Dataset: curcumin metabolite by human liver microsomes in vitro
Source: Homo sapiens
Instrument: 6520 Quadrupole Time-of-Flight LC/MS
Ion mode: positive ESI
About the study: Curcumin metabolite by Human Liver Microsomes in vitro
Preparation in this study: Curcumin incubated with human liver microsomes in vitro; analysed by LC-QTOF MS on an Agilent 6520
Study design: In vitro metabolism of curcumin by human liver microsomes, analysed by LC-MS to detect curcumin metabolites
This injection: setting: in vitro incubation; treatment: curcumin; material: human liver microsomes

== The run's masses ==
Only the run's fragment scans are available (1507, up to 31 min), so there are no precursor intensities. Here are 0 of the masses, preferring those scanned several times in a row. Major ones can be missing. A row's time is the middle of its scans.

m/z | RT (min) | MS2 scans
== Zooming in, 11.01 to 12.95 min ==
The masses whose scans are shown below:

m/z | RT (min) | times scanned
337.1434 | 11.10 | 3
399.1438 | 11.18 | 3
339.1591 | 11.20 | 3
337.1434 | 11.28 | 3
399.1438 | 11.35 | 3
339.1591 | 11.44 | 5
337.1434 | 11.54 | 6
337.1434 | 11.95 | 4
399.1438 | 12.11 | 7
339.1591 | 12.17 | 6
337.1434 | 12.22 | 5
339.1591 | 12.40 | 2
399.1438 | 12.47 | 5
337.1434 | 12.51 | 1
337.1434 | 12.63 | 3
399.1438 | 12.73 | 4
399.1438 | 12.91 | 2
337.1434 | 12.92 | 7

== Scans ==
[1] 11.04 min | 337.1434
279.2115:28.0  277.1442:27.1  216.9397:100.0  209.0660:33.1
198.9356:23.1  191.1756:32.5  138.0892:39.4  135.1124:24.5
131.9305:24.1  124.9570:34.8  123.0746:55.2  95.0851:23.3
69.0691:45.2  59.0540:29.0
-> Small ions: 135.1124 C5H15N2O2+, 95.0851 C7H11+, 69.0691 C5H9+.

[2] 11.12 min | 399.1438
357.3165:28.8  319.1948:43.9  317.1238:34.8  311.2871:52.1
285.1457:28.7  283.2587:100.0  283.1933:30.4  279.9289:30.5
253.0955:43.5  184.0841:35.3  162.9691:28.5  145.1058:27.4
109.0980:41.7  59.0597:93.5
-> Small ions: 59.0597 C2H7N2+.

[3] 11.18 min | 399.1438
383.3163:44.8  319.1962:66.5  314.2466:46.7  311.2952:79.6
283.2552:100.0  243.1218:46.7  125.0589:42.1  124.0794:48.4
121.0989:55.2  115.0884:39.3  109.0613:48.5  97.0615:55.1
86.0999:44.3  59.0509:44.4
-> Ion formula probably C22H23O7+. The call may need more than this one scan. Much of the strong signal is not assigned to this ion.

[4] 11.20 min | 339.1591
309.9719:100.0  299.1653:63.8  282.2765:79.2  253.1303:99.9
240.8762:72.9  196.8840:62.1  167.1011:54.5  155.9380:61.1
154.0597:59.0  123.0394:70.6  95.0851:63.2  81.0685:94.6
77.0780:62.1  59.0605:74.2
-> Ion formula probably C21H23O4+. This scan alone may not settle the call. Much of the strong signal is not assigned to this ion.

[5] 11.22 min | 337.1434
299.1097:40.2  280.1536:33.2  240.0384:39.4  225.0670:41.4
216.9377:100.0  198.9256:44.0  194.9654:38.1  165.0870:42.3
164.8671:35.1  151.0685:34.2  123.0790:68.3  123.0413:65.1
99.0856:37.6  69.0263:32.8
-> Not annotated.

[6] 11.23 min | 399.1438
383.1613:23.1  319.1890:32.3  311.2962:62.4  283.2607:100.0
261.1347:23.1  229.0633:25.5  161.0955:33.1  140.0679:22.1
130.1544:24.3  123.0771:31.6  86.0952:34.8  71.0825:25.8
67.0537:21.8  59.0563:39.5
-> Small ions: 67.0537 C5H7+.

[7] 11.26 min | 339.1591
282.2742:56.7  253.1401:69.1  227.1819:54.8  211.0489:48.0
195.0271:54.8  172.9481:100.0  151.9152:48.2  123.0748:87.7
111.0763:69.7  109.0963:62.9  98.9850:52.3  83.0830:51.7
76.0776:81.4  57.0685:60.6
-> Ion formula probably C21H23O4+. This scan alone may not settle the call. Much of the strong signal is not assigned to this ion.

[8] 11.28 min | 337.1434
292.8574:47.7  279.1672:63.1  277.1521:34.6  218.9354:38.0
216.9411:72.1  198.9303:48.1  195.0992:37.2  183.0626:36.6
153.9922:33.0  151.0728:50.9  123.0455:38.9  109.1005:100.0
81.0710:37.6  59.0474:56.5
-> Small ions: 109.1005 C8H13+.

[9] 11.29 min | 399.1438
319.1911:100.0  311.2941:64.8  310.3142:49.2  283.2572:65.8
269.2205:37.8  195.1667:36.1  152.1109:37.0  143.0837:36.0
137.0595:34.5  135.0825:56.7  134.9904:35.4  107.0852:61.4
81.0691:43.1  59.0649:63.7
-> Small ions: 107.0852 C8H11+, 81.0691 C6H9+.

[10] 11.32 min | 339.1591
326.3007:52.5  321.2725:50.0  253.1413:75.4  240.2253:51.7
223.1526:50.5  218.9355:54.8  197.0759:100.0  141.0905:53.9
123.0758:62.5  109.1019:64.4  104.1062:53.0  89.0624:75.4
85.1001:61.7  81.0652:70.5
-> Ion formula probably C21H23O4+. This scan alone may not settle the call. Much of the strong signal is not assigned to this ion.

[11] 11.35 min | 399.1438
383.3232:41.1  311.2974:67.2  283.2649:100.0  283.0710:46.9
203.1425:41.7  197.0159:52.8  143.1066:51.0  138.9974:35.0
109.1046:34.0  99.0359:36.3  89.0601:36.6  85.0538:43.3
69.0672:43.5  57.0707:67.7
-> Small ions: 143.1066 C8H15O2+, 89.0601 C4H9O2+, 57.0707 C4H9+.

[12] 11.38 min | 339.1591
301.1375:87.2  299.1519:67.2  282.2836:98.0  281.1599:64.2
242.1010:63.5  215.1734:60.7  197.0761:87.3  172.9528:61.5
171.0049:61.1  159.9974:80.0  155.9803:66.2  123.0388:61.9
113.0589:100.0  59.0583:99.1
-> Ion formula probably C21H23O4+. Much of the strong signal is not assigned to this ion.

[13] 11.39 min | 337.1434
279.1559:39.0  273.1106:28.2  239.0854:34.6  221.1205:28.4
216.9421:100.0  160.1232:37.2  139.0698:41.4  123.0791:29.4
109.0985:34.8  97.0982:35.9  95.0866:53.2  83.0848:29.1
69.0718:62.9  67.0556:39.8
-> Small ions: 83.0848 C6H11+.

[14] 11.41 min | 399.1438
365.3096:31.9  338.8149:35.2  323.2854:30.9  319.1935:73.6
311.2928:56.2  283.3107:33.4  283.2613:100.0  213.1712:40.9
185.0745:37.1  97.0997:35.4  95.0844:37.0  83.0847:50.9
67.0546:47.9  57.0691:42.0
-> Small ions: 83.0847 C6H11+, 67.0546 C5H7+, 57.0691 C4H9+.

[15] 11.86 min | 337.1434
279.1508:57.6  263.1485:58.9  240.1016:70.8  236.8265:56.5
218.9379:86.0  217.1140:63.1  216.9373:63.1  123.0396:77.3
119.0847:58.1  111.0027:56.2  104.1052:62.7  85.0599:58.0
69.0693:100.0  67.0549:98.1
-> Ion formula probably C21H21O4+. Much of the strong signal is not assigned to this ion.

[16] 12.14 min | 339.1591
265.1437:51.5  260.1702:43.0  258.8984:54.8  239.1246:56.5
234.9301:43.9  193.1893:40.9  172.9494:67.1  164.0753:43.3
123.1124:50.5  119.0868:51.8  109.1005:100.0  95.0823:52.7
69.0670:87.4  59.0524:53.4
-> Ion formula probably C21H23O4+. Much of the strong signal is not assigned to this ion.

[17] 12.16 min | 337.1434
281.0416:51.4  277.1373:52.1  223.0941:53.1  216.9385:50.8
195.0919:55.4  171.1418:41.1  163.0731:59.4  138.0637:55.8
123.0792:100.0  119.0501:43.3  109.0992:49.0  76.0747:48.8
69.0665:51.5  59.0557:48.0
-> Small ions: 76.0747 C3H10NO+.

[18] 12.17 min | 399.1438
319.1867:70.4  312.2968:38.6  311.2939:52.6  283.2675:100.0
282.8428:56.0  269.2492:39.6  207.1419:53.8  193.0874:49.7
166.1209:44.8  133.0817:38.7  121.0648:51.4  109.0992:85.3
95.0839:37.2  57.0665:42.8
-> Losses from the precursor: SO3 to 319.1867. Small ions: 121.0648 C8H9O+.

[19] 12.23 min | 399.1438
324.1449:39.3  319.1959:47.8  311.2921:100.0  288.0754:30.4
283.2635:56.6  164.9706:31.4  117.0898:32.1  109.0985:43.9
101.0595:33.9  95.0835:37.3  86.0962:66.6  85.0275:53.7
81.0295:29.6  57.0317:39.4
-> Small ions: 86.0962 C5H12N+, 85.0275 C4H5O2+.

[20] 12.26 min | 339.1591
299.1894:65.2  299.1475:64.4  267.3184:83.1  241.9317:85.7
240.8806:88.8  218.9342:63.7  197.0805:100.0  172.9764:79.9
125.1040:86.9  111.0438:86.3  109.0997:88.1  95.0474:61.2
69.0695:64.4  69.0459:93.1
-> Ion formula probably C21H23O4+. Much of the strong signal is not assigned to this ion.

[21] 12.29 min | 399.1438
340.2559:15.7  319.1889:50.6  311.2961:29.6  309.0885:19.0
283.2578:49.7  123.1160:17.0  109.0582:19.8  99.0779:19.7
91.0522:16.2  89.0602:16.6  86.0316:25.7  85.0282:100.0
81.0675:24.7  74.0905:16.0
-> Ion formula probably C22H23O7+. Much of the strong signal is not assigned to this ion.

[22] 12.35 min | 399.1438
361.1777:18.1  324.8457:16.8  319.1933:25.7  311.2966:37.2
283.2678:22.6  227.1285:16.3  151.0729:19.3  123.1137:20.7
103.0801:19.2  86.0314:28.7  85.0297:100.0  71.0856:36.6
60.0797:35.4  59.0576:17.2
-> Ion formula probably C22H23O7+. This scan alone may not settle the call. Much of the strong signal is not assigned to this ion.

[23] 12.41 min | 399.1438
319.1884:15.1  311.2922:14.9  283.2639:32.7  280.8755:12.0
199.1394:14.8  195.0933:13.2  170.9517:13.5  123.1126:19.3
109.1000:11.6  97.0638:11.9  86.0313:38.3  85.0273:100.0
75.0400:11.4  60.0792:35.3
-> Ion formula probably C22H23O7+. Much of the strong signal is not assigned to this ion.

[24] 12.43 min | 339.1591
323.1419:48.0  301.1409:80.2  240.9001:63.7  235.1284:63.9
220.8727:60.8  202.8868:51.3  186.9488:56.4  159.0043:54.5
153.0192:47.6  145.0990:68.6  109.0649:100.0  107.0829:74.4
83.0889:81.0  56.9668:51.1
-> Ion formula probably C21H23O4+. Much of the strong signal is not assigned to this ion.

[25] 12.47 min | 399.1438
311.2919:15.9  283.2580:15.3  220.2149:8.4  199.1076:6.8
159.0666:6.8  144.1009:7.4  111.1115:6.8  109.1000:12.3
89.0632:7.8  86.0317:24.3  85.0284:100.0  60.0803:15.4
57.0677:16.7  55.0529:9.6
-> Ion formula probably C22H23O7+.
Peaks: 109.1000 C8H13+; 85.0284 C4H5O2+

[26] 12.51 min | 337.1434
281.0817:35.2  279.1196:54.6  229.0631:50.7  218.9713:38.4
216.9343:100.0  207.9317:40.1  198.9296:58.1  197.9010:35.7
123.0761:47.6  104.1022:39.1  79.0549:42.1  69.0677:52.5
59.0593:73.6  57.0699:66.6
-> Small ions: 79.0549 C6H7+, 59.0593 C2H7N2+, 57.0699 C4H9+.

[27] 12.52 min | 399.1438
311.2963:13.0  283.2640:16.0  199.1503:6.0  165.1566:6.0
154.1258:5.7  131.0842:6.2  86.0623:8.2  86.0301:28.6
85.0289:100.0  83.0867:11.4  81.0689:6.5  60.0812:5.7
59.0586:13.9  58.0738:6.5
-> Ion formula probably C22H23O7+.
Peaks: 131.0842 C10H11+; 85.0289 C4H5O2+; 81.0689 C6H9+

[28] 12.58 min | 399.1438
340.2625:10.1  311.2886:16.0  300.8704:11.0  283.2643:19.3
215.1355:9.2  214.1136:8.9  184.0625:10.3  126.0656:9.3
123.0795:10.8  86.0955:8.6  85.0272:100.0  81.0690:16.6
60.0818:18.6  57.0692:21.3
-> Ion formula probably C22H23O7+.
Peaks: 85.0272 C4H5O2+; 81.0690 C6H9+; 57.0692 C4H9+

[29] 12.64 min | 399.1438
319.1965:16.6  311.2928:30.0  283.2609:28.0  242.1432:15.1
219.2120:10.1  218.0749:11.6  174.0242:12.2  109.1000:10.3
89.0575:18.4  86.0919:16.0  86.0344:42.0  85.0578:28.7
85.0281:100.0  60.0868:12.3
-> Ion formula probably C22H23O7+.

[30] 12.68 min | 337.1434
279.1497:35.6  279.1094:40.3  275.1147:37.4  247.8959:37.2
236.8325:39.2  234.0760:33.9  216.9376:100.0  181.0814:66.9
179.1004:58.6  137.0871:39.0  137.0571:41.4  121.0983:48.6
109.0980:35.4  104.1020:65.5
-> No annotation.

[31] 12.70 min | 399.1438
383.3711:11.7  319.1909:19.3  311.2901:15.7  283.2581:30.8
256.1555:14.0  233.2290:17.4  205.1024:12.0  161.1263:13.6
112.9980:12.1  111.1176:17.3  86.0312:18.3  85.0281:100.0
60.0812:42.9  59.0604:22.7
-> Ion formula probably C22H23O7+. Much of the strong signal is not assigned to this ion.

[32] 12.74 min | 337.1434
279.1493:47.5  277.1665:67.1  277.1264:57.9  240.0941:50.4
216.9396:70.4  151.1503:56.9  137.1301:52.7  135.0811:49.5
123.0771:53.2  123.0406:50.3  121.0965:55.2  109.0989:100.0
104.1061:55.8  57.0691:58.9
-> Small ions: 121.0965 C4H13N2O2+, 104.1061 C5H14NO+, 57.0691 C4H9+.

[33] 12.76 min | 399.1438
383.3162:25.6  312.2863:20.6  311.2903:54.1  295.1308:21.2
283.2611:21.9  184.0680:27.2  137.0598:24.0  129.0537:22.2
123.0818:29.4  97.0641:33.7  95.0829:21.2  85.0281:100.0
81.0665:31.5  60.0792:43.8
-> Small ions: 85.0281 C4H5O2+.

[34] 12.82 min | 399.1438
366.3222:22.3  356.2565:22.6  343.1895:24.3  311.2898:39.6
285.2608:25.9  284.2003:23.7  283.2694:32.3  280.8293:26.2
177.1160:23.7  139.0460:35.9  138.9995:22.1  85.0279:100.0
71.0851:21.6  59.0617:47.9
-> Ion formula probably C22H23O7+. Much of the strong signal is not assigned to this ion.

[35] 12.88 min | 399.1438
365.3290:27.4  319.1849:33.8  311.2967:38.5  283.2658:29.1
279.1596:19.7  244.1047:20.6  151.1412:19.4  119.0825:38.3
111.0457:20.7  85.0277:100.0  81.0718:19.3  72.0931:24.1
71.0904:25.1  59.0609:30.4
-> Ion formula probably C22H23O7+. Much of the strong signal is not assigned to this ion.

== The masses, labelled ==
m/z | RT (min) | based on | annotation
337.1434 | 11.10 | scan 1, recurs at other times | not assigned (perhaps background, or a peak's tail)
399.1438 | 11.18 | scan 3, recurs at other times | tentatively C22H23O7+ (the spectrum may be mixed) (perhaps background, or a peak's tail)
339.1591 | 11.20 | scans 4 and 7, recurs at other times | tentatively C21H23O4+ (the spectrum may be mixed) (perhaps background, or a peak's tail)
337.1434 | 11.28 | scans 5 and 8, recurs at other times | not assigned (perhaps background, or a peak's tail)
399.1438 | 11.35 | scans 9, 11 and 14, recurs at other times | not assigned (perhaps background, or a peak's tail)
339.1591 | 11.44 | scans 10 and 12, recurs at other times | tentatively C21H23O4+ (the spectrum may be mixed) (perhaps background, or a peak's tail)
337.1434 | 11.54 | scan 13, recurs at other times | not assigned (perhaps background, or a peak's tail)
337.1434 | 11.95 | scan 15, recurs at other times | tentatively C21H21O4+ (the spectrum may be mixed) (perhaps background, or a peak's tail)
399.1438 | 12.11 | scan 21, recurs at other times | tentatively C22H23O7+ (the spectrum may be mixed) (perhaps background, or a peak's tail)
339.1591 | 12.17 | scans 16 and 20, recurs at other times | tentatively C21H23O4+ (the spectrum may be mixed) (perhaps background, or a peak's tail)
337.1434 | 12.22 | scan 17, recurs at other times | not assigned (perhaps background, or a peak's tail)
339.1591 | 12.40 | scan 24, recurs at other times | tentatively C21H23O4+ (the spectrum may be mixed) (perhaps background, or a peak's tail)
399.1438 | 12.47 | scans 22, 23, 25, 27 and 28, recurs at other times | tentatively C22H23O7+ (the spectrum may be mixed) (perhaps background, or a peak's tail)
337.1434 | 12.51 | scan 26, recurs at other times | not assigned (perhaps background, or a peak's tail)
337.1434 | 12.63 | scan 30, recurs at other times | not assigned (perhaps background, or a peak's tail)
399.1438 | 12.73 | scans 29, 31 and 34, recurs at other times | tentatively C22H23O7+ (perhaps background, or a peak's tail)
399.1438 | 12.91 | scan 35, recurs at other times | tentatively C22H23O7+ (the spectrum may be mixed) (perhaps background, or a peak's tail)
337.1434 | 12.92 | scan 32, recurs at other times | not assigned (perhaps background, or a peak's tail)